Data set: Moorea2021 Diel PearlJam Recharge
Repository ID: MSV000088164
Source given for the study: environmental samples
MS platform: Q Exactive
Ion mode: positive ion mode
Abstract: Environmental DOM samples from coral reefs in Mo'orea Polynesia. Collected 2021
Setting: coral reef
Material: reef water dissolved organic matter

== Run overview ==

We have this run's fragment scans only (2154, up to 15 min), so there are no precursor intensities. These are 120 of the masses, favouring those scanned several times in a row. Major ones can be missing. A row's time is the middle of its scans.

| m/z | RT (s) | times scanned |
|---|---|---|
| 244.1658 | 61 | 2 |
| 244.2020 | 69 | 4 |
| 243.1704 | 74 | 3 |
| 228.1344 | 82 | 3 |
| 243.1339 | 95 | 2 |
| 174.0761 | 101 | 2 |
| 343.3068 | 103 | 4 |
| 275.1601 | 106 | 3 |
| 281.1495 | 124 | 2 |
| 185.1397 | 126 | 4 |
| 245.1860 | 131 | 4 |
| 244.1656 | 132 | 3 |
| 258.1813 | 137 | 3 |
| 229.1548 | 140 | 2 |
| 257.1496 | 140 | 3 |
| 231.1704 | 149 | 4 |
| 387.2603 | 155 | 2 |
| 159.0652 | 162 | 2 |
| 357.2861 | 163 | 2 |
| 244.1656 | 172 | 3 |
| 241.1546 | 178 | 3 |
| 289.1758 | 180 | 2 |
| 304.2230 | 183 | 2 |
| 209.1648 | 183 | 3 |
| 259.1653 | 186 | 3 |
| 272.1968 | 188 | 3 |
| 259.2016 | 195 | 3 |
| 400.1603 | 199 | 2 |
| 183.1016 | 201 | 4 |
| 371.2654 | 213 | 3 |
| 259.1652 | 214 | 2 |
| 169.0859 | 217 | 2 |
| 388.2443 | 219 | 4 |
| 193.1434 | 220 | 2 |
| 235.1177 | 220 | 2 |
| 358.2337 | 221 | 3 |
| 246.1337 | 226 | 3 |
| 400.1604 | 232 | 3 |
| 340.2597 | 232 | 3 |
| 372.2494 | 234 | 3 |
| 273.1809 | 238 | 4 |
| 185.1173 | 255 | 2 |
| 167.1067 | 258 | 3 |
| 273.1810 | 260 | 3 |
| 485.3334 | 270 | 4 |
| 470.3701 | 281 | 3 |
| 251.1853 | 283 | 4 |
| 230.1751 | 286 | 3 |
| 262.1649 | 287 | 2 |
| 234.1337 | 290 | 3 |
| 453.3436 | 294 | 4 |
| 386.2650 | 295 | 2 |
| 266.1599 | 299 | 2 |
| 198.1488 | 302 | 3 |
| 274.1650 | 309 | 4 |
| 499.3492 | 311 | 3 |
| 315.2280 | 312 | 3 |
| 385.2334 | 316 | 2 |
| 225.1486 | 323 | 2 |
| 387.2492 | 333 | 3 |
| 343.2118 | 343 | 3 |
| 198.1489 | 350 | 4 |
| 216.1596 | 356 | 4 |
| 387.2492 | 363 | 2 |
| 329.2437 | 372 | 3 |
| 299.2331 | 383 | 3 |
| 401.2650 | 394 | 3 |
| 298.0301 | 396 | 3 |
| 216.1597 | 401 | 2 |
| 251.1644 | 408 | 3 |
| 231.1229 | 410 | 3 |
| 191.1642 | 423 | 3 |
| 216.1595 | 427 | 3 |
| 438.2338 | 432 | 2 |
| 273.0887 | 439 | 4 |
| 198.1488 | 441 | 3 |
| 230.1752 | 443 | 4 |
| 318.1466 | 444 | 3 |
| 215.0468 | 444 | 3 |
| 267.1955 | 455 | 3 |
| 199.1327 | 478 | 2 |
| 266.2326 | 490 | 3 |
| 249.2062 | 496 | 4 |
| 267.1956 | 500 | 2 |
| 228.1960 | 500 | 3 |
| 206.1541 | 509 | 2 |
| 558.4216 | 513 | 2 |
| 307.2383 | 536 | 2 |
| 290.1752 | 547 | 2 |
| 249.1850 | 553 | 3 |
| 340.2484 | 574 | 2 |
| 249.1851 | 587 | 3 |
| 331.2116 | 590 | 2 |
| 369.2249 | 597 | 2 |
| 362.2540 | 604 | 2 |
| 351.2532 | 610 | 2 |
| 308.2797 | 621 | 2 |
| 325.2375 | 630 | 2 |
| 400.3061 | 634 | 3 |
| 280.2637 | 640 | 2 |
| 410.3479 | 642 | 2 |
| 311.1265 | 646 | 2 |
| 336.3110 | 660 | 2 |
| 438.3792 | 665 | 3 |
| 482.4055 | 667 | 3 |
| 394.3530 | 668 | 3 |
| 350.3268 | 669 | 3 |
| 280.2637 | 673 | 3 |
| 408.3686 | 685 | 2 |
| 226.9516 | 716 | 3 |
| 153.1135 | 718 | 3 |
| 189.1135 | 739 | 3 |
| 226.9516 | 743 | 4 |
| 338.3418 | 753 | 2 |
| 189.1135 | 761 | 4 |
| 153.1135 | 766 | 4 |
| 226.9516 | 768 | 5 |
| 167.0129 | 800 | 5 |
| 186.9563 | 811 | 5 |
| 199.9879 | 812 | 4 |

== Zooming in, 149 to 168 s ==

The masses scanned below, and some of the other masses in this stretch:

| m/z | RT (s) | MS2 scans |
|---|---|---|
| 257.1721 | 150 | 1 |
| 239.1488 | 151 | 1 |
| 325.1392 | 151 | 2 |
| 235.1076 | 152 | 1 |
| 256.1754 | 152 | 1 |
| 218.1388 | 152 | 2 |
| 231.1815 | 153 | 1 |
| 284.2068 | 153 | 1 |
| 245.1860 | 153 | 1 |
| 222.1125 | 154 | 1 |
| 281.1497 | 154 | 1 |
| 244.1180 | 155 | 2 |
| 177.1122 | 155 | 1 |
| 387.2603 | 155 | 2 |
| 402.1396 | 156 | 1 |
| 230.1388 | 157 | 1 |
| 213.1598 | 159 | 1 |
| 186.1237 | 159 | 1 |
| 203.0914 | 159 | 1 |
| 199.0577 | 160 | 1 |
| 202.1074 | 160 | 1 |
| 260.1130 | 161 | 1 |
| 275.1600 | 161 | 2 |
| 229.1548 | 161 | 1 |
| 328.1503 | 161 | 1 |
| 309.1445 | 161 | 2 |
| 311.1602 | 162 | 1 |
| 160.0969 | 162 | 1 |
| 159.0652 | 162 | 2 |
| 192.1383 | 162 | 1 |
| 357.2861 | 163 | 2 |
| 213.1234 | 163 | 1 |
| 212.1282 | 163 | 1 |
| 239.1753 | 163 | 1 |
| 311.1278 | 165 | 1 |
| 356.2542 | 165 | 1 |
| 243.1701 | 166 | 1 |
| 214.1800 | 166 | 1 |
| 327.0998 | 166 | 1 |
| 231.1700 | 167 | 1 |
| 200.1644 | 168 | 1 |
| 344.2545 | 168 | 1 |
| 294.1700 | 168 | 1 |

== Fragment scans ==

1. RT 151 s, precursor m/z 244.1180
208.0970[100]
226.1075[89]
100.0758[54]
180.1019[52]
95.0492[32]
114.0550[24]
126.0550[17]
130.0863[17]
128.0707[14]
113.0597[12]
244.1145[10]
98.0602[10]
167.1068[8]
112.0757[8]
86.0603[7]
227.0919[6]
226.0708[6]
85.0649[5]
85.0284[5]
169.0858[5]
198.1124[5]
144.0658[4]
Composition C11H18NO5+; not identified further. (p = 1.00).
Assigned peaks:
85.0284: C4H5O2+
85.0649: C5H9O+
86.0603: C4H8NO+
95.0492: C6H7O+
98.0602: C5H8NO+
100.0758: C5H10NO+
112.0757: C6H10NO+
113.0597: C6H9O2+
114.0550: C5H8NO2+
126.0550: C6H8NO2+
128.0707: C6H10NO2+
130.0863: C6H12NO2+
144.0658: C6H10NO3+
167.1068: C10H15O2+ (loss of CH3NO3)
169.0858: C9H13O3+ (loss of C2H5NO2)
180.1019: C10H14NO2+ (loss of CH2O2 + H2O)
198.1124: C10H16NO3+ (loss of CH2O2)
208.0970: C11H14NO3+ (loss of 2 H2O)
226.1075: C11H16NO4+ (loss of H2O)
227.0919: C11H15O5+ (loss of NH3)

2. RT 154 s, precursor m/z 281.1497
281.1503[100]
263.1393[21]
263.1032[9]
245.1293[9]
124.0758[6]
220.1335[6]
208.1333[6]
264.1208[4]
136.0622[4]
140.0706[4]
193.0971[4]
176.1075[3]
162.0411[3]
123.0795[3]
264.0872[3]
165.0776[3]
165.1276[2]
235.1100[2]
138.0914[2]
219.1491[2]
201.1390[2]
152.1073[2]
Composition C14H21N2O4+; not identified further. (p = 0.95).
Assigned peaks:
124.0758: C7H10NO+
138.0914: C8H12NO+
140.0706: C7H10NO2+
152.1073: C9H14NO+
165.1276: C11H17O+
176.1075: C11H14NO+
193.0971: C10H13N2O2+ (loss of C4H8O2)
201.1390: C13H17N2+ (loss of CH4O4)
208.1333: C12H18NO2+ (loss of C2H3NO2)
219.1491: C13H19N2O+ (loss of CH2O3)
220.1335: C13H18NO2+ (loss of CH3NO2)
245.1293: C14H17N2O2+ (loss of 2 H2O)
263.1393: C14H19N2O3+ (loss of H2O)
281.1503: C14H21N2O4+ (precursor)

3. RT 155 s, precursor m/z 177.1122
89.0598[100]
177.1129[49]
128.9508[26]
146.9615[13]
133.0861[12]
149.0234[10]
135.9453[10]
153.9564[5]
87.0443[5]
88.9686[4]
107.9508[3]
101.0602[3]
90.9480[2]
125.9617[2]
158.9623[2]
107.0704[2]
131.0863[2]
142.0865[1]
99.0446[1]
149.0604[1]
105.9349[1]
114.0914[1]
Composition C8H17O4+; not identified further. (p = 0.98).
Assigned peaks:
87.0443: C4H7O2+ (loss of C4H10O2)
89.0598: C4H9O2+ (loss of C4H8O2)
133.0861: C6H13O3+ (loss of C2H4O)
177.1129: C8H17O4+ (precursor)

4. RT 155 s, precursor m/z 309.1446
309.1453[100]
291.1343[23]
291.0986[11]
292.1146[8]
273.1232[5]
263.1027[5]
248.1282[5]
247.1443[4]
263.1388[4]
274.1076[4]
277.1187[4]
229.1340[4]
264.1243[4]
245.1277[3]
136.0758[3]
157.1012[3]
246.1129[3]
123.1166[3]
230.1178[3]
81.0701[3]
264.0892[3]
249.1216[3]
Composition C15H21N2O5+; not identified further. (p = 0.98).
Assigned peaks:
81.0701: C6H9+
123.1166: C9H15+
136.0758: C8H10NO+
157.1012: C12H13+
229.1340: C14H17N2O+ (loss of CH4O4)
230.1178: C14H16NO2+ (loss of CH5NO3)
245.1277: C14H17N2O2+ (loss of CH2O2 + H2O)
246.1129: C14H16NO3+ (loss of CH5NO2)
247.1443: C14H19N2O2+ (loss of CH2O3)
248.1282: C14H18NO3+ (loss of CH3NO2)
263.1027: C13H15N2O4+ (loss of C2H6O)
263.1388: C14H19N2O3+ (loss of CH2O2)
264.1243: C14H18NO4+ (loss of CH3NO)
273.1232: C15H17N2O3+ (loss of 2 H2O)
274.1076: C15H16NO4+ (loss of H2O + NH3)
277.1187: C14H17N2O4+ (loss of CH4O)
291.1343: C15H19N2O4+ (loss of H2O)
309.1453: C15H21N2O5+ (precursor)

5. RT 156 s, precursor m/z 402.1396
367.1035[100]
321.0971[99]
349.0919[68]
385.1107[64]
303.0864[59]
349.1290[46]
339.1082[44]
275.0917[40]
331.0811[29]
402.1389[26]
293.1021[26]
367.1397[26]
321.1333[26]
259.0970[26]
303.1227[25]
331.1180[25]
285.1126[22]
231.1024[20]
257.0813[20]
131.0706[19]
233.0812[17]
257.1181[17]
Likely formula C17H20O10 ([M+NH4]+, ion C17H24NO10+). (p = 0.93).
Assigned peaks:
131.0706: C6H11O3+
231.1024: C14H15O3+
233.0812: C13H13O4+
257.0813: C15H13O4+
257.1181: C16H17O3+
259.0970: C15H15O4+
275.0917: C15H15O5+
293.1021: C15H17O6+
303.0864: C16H15O6+
321.0971: C16H17O7+
331.0811: C17H15O7+
339.1082: C16H19O8+ (loss of CH5NO2)
349.0919: C17H17O8+ (loss of 2 H2O + NH3)
367.1035: C17H19O9+ (loss of H2O + NH3)
402.1389: C17H24NO10+ (precursor)

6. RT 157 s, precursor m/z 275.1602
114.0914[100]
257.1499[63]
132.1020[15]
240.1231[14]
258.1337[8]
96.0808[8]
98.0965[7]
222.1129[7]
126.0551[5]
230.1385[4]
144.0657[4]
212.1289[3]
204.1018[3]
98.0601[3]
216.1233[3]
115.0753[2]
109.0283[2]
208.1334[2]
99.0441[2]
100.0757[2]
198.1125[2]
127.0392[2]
Likely formula C12H22N2O5 ([M+H]+, ion C12H23N2O5+). (p = 0.84).
Assigned peaks:
96.0808: C6H10N+
98.0965: C6H12N+
114.0914: C6H12NO+
126.0551: C6H8NO2+
132.1020: C6H14NO2+
222.1129: C12H16NO3+ (loss of 2 H2O + NH3)
230.1385: C11H20NO4+ (loss of CH3NO)
240.1231: C12H18NO4+ (loss of H2O + NH3)
257.1499: C12H21N2O4+ (loss of H2O)
258.1337: C12H20NO5+ (loss of NH3)

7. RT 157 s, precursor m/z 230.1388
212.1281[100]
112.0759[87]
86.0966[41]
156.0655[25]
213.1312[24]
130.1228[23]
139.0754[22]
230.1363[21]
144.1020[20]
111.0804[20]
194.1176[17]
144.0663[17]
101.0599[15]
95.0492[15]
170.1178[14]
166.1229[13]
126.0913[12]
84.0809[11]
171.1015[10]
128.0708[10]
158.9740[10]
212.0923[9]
Likely formula C11H19NO4 ([M+H]+, ion C11H20NO4+). (p = 1.00).
Assigned peaks:
84.0809: C5H10N+
86.0966: C5H12N+
95.0492: C6H7O+
101.0599: C5H9O2+
111.0804: C7H11O+
112.0759: C6H10NO+
126.0913: C7H12NO+
128.0708: C6H10NO2+
130.1228: C7H16NO+
139.0754: C8H11O2+ (loss of C3H9NO2)
144.0663: C6H10NO3+ (loss of C5H10O)
144.1020: C7H14NO2+ (loss of C4H6O2)
156.0655: C7H10NO3+ (loss of C4H10O)
166.1229: C10H16NO+ (loss of CH2O2 + H2O)
170.1178: C9H16NO2+ (loss of C2H4O2)
171.1015: C9H15O3+ (loss of C2H5NO)
194.1176: C11H16NO2+ (loss of 2 H2O)
212.1281: C11H18NO3+ (loss of H2O)
230.1363: C11H20NO4+ (precursor)
Chance of each structure for C11H19NO4 [M+H]+:
Boc-isonipecotic acid, CC(C)(C)OC(=O)N1CCC(C(=O)O)CC1: 16%
CC(C)(C)OC(=O)N1CCCC(C(=O)O)C1: 9%
something else: 75%

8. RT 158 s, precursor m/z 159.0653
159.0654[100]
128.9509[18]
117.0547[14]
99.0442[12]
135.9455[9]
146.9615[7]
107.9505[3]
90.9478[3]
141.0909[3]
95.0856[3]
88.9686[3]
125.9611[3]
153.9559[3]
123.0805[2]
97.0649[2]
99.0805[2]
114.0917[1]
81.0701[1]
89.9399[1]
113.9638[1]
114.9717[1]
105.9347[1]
Likely formula C7H10O4 ([M+H]+, ion C7H11O4+).

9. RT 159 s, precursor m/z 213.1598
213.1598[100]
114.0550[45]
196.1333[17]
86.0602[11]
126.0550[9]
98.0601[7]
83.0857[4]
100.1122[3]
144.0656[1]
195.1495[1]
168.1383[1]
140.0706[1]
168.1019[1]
Composition C11H21N2O2+; not identified further. (p = 0.99).
Assigned peaks:
83.0857: C6H11+
86.0602: C4H8NO+
98.0601: C5H8NO+
100.1122: C6H14N+
114.0550: C5H8NO2+ (loss of C6H13N)
126.0550: C6H8NO2+ (loss of C5H13N)
196.1333: C11H18NO2+ (loss of NH3)
213.1598: C11H21N2O2+ (precursor)

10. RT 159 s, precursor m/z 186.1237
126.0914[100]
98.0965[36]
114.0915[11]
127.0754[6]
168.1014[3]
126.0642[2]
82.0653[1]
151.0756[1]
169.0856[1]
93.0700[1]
Likely formula C8H15N3O2 ([M+H]+, ion C8H16N3O2+). (p = 0.93).
Assigned peaks:
98.0965: C6H12N+ (loss of C2H4N2O2)
114.0915: C6H12NO+ (loss of C2H4N2O)
126.0914: C7H12NO+ (loss of CH4N2O)
127.0754: C7H11O2+ (loss of CH5N3)

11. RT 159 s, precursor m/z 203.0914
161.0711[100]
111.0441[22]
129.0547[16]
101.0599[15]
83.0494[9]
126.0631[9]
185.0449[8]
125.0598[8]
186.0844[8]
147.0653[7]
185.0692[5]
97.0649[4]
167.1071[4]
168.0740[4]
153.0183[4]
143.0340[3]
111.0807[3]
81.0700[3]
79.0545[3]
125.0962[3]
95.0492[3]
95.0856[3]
Likely formula C9H14O5 ([M+H]+, ion C9H15O5+). Some main peaks are unassigned, so the spectrum may be mixed.

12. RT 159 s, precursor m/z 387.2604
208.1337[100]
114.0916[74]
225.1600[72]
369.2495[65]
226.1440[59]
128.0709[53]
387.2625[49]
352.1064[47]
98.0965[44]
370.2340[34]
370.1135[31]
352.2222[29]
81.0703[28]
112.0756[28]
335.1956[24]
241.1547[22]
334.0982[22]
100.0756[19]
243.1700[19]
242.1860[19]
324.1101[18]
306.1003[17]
Likely formula C18H34N4O5 ([M+H]+, ion C18H35N4O5+). (p = 0.94).
Assigned peaks:
81.0703: C6H9+
98.0965: C6H12N+
100.0756: C5H10NO+
112.0756: C6H10NO+
114.0916: C6H12NO+
128.0709: C6H10NO2+
208.1337: C12H18NO2+
225.1600: C12H21N2O2+
226.1440: C12H20NO3+
241.1547: C12H21N2O3+
242.1860: C12H24N3O2+
243.1700: C12H23N2O3+
352.2222: C18H30N3O4+ (loss of H2O + NH3)
369.2495: C18H33N4O4+ (loss of H2O)
370.2340: C18H32N3O5+ (loss of NH3)
387.2625: C18H35N4O5+ (precursor)

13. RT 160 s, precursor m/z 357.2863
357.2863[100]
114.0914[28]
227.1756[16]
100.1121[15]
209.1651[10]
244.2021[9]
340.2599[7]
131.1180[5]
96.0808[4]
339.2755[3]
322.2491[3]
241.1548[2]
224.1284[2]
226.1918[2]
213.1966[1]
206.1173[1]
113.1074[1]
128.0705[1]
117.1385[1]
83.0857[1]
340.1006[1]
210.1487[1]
Likely formula C18H36N4O3 ([M+H]+, ion C18H37N4O3+). (p = 0.96).
Assigned peaks:
96.0808: C6H10N+
100.1121: C6H14N+
114.0914: C6H12NO+
131.1180: C6H15N2O+
209.1651: C12H21N2O+
213.1966: C12H25N2O+
226.1918: C12H24N3O+
227.1756: C12H23N2O2+
241.1548: C12H21N2O3+
244.2021: C12H26N3O2+
322.2491: C18H32N3O2+ (loss of H2O + NH3)
339.2755: C18H35N4O2+ (loss of H2O)
340.2599: C18H34N3O3+ (loss of NH3)
357.2863: C18H37N4O3+ (precursor)
Chance of each structure for C18H36N4O3 [M+H]+:
NCCCCCC(=O)NCCCCCC(=O)NCCCCCC(N)=O (in silico): 21%
something else: 79%

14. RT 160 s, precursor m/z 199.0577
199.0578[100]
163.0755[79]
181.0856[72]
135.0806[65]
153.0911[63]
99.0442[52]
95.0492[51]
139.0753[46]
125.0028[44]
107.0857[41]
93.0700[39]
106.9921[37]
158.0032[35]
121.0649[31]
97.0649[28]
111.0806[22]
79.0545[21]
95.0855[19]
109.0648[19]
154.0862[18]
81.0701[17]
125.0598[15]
By mass alone: 99.0442 C5H7O2+, 97.0649 C6H9O+. No formula scored well. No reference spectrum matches.

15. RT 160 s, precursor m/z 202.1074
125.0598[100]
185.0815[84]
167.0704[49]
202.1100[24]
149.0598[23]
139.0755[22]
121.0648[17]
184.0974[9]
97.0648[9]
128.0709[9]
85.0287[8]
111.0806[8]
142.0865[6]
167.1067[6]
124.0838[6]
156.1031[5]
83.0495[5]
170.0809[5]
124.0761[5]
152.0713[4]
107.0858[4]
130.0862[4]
Composition C9H16NO4+; not identified further. (p = 1.00).
Assigned peaks:
83.0495: C5H7O+
85.0287: C4H5O2+
97.0648: C6H9O+
111.0806: C7H11O+ (loss of C2H5NO3)
121.0648: C8H9O+
125.0598: C7H9O2+ (loss of C2H7NO2)
139.0755: C8H11O2+ (loss of CH5NO2)
149.0598: C9H9O2+ (loss of 2 H2O + NH3)
152.0713: C8H10NO2+
156.1031: C8H14NO2+ (loss of CH2O2)
167.0704: C9H11O3+ (loss of H2O + NH3)
170.0809: C8H12NO3+ (loss of CH4O)
184.0974: C9H14NO3+ (loss of H2O)
185.0815: C9H13O4+ (loss of NH3)
202.1100: C9H16NO4+ (precursor)

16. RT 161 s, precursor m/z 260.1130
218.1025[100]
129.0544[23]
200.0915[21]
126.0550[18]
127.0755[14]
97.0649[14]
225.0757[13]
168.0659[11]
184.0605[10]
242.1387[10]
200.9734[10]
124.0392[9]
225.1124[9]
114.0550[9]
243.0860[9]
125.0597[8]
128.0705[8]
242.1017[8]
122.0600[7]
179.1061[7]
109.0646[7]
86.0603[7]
Composition C11H18NO6+; not identified further. (p = 0.91).
Assigned peaks:
86.0603: C4H8NO+
97.0649: C6H9O+
109.0646: C7H9O+
114.0550: C5H8NO2+
122.0600: C7H8NO+
124.0392: C6H6NO2+
125.0597: C7H9O2+
126.0550: C6H8NO2+
127.0755: C7H11O2+
128.0705: C6H10NO2+
129.0544: C6H9O3+
168.0659: C8H10NO3+ (loss of C3H8O3)
184.0605: C8H10NO4+ (loss of C3H8O2)
200.0915: C9H14NO4+ (loss of C2H4O2)
218.1025: C9H16NO5+ (loss of C2H2O)
225.0757: C11H13O5+ (loss of H2O + NH3)
242.1017: C11H16NO5+ (loss of H2O)
243.0860: C11H15O6+ (loss of NH3)

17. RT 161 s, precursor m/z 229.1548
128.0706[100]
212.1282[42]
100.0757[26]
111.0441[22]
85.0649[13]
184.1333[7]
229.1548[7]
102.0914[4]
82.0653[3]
Composition C11H21N2O3+; not identified further. (p = 1.00).
Assigned peaks:
85.0649: C5H9O+
100.0757: C5H10NO+
111.0441: C6H7O2+
128.0706: C6H10NO2+
184.1333: C10H18NO2+ (loss of CH3NO)
212.1282: C11H18NO3+ (loss of NH3)
229.1548: C11H21N2O3+ (precursor)

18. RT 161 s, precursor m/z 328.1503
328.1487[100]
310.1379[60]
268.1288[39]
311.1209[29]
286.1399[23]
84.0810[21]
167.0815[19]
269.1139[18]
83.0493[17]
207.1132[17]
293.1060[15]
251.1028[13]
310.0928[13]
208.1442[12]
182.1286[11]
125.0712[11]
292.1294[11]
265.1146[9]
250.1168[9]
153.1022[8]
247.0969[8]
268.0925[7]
Mass differences fit 2 H2O to 292.1294, C2H2O to 286.1399, C2H4O2 to 268.1288, C8H13NO5 to 125.0712. By mass alone: 167.0815 C8H11N2O2+, 153.1022 C8H13N2O+, 125.0712 C6H9N2O+, 84.0810 C5H10N+, 83.0493 C5H7O+. Possible markers: 84.0810 (lysine or pipecolate immonium). No formula scored well. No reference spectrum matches.

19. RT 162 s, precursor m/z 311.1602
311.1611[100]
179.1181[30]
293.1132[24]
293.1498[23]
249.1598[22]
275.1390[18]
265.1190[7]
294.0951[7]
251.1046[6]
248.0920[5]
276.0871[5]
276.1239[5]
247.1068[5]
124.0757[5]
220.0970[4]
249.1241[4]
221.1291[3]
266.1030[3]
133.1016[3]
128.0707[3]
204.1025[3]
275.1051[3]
Tentative composition C15H23N2O5+. (p = 0.65).
Assigned peaks:
124.0757: C7H10NO+
128.0707: C6H10NO2+
133.1016: C10H13+
179.1181: C10H15N2O+
204.1025: C12H14NO2+
220.0970: C12H14NO3+ (loss of C3H9NO2)
221.1291: C12H17N2O2+ (loss of C3H6O3)
248.0920: C13H14NO4+
249.1241: C13H17N2O3+ (loss of C2H6O2)
249.1598: C14H21N2O2+ (loss of CH2O3)
265.1190: C13H17N2O4+ (loss of C2H6O)
266.1030: C13H16NO5+ (loss of C2H7N)
275.1390: C15H19N2O3+ (loss of 2 H2O)
276.1239: C15H18NO4+ (loss of H2O + NH3)
293.1498: C15H21N2O4+ (loss of H2O)
311.1611: C15H23N2O5+ (precursor)

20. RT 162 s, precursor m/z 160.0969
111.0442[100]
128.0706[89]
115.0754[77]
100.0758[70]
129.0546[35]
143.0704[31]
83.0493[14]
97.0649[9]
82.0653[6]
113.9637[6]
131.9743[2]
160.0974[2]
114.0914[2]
Likely formula C7H13NO3 ([M+H]+, ion C7H14NO3+). (p = 0.96). Class: Fatty Acyls.
Assigned peaks:
82.0653: C5H8N+ (loss of C2H6O3)
83.0493: C5H7O+ (loss of C2H7NO2)
97.0649: C6H9O+ (loss of CH5NO2)
100.0758: C5H10NO+ (loss of C2H4O2)
111.0442: C6H7O2+
115.0754: C6H11O2+ (loss of CH3NO)
128.0706: C6H10NO2+ (loss of CH4O)
129.0546: C6H9O3+ (loss of CH5N)
143.0704: C7H11O3+ (loss of NH3)
160.0974: C7H14NO3+ (precursor)

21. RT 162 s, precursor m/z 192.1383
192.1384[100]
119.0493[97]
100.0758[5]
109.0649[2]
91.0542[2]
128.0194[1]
Composition C12H18NO+; not identified further. (p = 1.00). Class: Benzene and substituted derivatives.
Assigned peaks:
100.0758: C5H10NO+ (loss of C7H8)
119.0493: C8H7O+ (loss of C4H11N)
192.1384: C12H18NO+ (precursor)

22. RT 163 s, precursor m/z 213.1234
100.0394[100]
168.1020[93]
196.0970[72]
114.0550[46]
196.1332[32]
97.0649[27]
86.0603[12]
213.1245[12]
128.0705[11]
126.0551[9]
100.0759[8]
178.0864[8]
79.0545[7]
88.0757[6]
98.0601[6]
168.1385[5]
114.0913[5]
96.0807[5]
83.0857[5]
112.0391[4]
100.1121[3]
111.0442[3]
Composition C10H17N2O3+; not identified further. (p = 1.00).
Assigned peaks:
79.0545: C6H7+
83.0857: C6H11+
86.0603: C4H8NO+
88.0757: C4H10NO+
96.0807: C6H10N+
97.0649: C6H9O+
98.0601: C5H8NO+
100.0394: C4H6NO2+
100.0759: C5H10NO+
114.0550: C5H8NO2+ (loss of C5H9NO)
114.0913: C6H12NO+ (loss of C4H5NO2)
126.0551: C6H8NO2+ (loss of C4H9NO)
128.0705: C6H10NO2+ (loss of C4H7NO)
168.1020: C9H14NO2+ (loss of CH3NO)
178.0864: C10H12NO2+ (loss of H2O + NH3)
196.0970: C10H14NO3+ (loss of NH3)
213.1245: C10H17N2O3+ (precursor)

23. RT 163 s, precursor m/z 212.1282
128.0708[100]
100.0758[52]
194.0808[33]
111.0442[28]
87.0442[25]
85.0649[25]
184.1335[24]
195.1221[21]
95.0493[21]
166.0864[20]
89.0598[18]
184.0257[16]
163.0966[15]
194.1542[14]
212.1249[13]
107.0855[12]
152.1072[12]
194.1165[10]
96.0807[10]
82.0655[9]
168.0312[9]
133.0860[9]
Composition C11H18NO3+; not identified further. (p = 1.00).
Assigned peaks:
82.0655: C5H8N+
85.0649: C5H9O+
87.0442: C4H7O2+
95.0493: C6H7O+
96.0807: C6H10N+
100.0758: C5H10NO+
107.0855: C8H11+
111.0442: C6H7O2+
128.0708: C6H10NO2+ (loss of C5H8O)
152.1072: C9H14NO+ (loss of C2H4O2)
166.0864: C9H12NO2+ (loss of C2H6O)
184.1335: C10H18NO2+ (loss of CO)

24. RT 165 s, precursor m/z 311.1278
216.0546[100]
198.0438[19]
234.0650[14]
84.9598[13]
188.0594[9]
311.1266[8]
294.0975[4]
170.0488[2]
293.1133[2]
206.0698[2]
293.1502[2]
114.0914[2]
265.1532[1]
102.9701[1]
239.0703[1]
Tentative formulas, best first: C11H23N2O6S+ 0.09. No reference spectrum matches.

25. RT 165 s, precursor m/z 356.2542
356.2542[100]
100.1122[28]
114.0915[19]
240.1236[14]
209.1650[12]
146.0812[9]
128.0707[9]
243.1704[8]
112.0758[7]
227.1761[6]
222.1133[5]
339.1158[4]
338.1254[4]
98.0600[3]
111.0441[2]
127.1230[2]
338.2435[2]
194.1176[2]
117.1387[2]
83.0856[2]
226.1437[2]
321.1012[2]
Tentative composition C18H34N3O4+. (p = 0.72).
Assigned peaks:
83.0856: C6H11+
98.0600: C5H8NO+
100.1122: C6H14N+
111.0441: C6H7O2+
112.0758: C6H10NO+
114.0915: C6H12NO+
117.1387: C6H17N2+
127.1230: C7H15N2+
128.0707: C6H10NO2+
146.0812: C6H12NO3+
194.1176: C11H16NO2+
209.1650: C12H21N2O+
226.1437: C12H20NO3+
227.1761: C12H23N2O2+
240.1236: C12H18NO4+
243.1704: C12H23N2O3+
338.2435: C18H32N3O3+ (loss of H2O)
356.2542: C18H34N3O4+ (precursor)

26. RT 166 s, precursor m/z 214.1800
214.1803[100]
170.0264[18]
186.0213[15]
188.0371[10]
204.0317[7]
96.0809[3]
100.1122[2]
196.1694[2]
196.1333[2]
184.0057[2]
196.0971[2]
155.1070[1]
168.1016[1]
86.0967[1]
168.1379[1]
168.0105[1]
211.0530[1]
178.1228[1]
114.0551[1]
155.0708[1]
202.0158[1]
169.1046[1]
Tentative composition C12H24NO2+. This ion alone may not settle the call.

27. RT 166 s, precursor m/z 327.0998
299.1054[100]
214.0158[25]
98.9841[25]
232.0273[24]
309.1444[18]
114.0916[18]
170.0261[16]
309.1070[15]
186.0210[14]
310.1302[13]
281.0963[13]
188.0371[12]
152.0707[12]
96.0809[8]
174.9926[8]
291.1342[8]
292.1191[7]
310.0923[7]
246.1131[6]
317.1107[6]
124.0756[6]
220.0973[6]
Likely metal adduct ion. (p = 0.53)

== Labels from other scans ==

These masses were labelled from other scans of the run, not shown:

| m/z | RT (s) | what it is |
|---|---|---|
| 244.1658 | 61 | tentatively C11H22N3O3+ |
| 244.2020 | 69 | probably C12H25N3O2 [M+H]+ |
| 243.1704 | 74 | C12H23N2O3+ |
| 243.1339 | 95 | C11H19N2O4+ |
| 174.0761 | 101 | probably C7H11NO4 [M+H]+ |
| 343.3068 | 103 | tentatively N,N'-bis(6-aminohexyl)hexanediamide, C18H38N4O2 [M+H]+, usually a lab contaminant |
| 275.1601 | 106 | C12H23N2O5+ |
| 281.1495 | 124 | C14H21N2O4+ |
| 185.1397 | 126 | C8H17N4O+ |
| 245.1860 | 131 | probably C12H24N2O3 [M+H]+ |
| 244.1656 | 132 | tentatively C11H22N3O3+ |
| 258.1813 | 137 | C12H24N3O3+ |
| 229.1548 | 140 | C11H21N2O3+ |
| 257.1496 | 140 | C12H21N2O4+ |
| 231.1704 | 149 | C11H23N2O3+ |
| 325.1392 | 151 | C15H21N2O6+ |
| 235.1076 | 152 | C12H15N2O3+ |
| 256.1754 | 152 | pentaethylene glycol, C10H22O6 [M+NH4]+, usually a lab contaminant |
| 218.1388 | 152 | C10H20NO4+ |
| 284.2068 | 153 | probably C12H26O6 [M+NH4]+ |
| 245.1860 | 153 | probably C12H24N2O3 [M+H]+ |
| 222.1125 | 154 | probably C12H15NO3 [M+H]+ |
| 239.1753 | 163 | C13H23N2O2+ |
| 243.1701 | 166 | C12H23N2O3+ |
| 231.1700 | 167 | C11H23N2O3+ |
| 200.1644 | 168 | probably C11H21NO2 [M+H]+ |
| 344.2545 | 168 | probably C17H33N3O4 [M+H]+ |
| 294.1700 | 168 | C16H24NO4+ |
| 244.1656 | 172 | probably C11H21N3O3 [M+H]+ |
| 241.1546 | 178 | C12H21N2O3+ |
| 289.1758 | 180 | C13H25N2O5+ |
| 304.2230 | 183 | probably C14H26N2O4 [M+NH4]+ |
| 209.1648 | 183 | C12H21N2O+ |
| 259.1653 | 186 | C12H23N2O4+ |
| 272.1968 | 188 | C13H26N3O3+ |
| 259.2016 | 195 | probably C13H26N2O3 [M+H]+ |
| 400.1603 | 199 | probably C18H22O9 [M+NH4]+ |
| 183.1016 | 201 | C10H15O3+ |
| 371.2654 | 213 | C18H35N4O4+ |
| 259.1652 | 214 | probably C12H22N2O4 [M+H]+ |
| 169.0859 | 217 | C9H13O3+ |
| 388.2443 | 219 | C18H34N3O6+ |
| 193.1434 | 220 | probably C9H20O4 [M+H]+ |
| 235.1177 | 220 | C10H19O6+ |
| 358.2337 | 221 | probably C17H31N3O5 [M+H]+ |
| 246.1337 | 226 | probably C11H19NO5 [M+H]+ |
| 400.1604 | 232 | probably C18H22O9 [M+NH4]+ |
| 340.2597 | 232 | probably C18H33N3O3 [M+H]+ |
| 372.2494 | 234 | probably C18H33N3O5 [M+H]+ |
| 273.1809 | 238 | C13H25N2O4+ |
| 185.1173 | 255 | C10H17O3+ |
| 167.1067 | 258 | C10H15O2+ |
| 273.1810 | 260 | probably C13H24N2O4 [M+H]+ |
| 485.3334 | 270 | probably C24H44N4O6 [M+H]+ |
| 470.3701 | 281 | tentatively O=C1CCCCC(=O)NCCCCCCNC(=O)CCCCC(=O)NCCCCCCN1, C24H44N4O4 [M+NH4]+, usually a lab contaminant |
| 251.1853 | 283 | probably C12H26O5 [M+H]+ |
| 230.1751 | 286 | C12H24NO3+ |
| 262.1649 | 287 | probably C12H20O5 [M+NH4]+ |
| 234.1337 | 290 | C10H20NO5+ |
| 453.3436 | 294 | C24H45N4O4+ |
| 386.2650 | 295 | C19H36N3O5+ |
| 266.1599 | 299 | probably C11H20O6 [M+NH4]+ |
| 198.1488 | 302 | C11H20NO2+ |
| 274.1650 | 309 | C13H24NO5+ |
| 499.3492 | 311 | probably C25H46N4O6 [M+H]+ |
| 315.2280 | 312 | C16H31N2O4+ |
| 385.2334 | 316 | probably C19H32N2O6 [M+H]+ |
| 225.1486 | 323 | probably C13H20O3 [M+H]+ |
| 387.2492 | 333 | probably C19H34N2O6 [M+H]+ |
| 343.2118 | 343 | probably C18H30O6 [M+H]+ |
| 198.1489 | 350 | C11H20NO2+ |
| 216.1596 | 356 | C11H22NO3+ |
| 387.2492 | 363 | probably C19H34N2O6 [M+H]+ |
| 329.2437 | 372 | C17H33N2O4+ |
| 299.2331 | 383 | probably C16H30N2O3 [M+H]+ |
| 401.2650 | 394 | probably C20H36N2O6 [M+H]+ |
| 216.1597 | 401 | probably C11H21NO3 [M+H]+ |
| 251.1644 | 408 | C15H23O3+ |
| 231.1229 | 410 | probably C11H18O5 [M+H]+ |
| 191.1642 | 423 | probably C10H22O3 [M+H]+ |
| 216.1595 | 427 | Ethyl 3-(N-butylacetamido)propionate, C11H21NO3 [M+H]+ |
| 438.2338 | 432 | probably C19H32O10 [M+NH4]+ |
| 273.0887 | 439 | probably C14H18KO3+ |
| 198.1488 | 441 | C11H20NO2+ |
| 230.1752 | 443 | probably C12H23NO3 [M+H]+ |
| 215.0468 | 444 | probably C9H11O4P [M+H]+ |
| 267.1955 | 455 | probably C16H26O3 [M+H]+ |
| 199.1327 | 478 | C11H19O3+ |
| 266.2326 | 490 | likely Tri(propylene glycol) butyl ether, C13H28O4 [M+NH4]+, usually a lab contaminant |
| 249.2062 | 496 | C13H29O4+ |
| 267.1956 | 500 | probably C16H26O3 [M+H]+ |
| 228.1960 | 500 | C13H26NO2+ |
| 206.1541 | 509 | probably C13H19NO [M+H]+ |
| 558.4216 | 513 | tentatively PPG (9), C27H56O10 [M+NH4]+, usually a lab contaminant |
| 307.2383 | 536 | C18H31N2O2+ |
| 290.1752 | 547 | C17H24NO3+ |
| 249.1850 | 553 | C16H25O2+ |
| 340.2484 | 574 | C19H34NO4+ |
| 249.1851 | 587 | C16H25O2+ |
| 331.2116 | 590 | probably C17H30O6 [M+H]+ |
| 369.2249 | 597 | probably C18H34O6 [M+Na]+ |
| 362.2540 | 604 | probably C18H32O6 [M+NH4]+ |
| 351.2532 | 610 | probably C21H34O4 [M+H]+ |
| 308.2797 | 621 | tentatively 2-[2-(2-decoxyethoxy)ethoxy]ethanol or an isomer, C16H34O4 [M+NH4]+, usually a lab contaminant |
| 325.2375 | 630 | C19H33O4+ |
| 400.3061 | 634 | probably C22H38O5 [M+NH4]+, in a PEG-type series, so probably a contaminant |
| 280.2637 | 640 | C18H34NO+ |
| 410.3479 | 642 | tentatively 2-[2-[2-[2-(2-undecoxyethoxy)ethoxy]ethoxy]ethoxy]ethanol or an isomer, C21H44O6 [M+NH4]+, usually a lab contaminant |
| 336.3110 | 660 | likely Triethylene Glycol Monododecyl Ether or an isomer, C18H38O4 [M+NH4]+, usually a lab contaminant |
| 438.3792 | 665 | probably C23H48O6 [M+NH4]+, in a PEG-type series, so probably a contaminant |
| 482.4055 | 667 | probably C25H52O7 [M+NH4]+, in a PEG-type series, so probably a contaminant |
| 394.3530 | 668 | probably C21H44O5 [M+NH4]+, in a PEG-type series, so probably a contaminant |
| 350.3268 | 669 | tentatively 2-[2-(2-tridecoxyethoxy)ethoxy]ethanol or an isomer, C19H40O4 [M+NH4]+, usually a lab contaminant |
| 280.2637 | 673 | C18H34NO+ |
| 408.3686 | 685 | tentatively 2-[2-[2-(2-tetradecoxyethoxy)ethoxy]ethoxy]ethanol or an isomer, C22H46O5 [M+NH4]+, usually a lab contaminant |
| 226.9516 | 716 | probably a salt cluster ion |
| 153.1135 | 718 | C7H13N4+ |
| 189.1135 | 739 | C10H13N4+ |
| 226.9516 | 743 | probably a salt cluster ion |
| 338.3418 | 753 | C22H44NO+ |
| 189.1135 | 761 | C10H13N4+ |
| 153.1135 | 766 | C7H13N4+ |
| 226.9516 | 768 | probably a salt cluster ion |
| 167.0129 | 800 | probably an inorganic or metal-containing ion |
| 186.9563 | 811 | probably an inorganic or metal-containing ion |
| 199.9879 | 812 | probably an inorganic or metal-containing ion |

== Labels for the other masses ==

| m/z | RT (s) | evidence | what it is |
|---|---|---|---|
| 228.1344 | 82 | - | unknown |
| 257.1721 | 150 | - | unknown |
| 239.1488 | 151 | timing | probably [M+H]+ of the molecule that gives 256.1754 (pentaethylene glycol), usually a lab contaminant |
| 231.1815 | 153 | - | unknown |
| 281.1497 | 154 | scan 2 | C14H21N2O4+ |
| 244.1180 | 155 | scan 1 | C11H18NO5+ |
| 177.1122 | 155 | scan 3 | C8H17O4+ |
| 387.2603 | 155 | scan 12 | probably C18H34N4O5 [M+H]+ |
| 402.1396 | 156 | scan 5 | probably C17H20O10 [M+NH4]+ |
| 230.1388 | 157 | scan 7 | probably C11H19NO4 [M+H]+ |
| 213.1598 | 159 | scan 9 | C11H21N2O2+ |
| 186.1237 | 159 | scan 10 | probably C8H15N3O2 [M+H]+ |
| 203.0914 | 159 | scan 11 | probably C9H14O5 [M+H]+ (the spectrum may be mixed) |
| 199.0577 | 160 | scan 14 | unknown |
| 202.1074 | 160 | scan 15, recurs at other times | C9H16NO4+ (perhaps background, or a peak's tail) |
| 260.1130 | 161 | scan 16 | C11H18NO6+ |
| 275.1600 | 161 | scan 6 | probably C12H22N2O5 [M+H]+ |
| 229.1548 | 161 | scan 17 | C11H21N2O3+ |
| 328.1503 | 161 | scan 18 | unknown |
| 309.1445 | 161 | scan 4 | C15H21N2O5+ |
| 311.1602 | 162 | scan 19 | tentatively C15H23N2O5+ |
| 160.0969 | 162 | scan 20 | probably C7H13NO3 [M+H]+ |
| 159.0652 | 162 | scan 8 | probably C7H10O4 [M+H]+ |
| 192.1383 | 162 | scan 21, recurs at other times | C12H18NO+ (perhaps background, or a peak's tail) |
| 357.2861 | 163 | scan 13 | probably C18H36N4O3 [M+H]+ |
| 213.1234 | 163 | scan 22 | C10H17N2O3+ |
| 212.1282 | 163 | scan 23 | C11H18NO3+ |
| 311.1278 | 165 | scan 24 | unknown |
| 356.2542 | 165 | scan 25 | tentatively C18H34N3O4+ |
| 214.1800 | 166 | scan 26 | tentatively C12H24NO2+ |
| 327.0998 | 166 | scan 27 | probably a metal adduct ion |
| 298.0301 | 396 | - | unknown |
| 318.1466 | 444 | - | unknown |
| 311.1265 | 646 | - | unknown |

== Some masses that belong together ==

- At 152 s, 2 masses probably come from one molecule, pentaethylene glycol (C10H22O6), usually a lab contaminant: 256.1754 [M+NH4]+ and 239.1488 [M+H]+.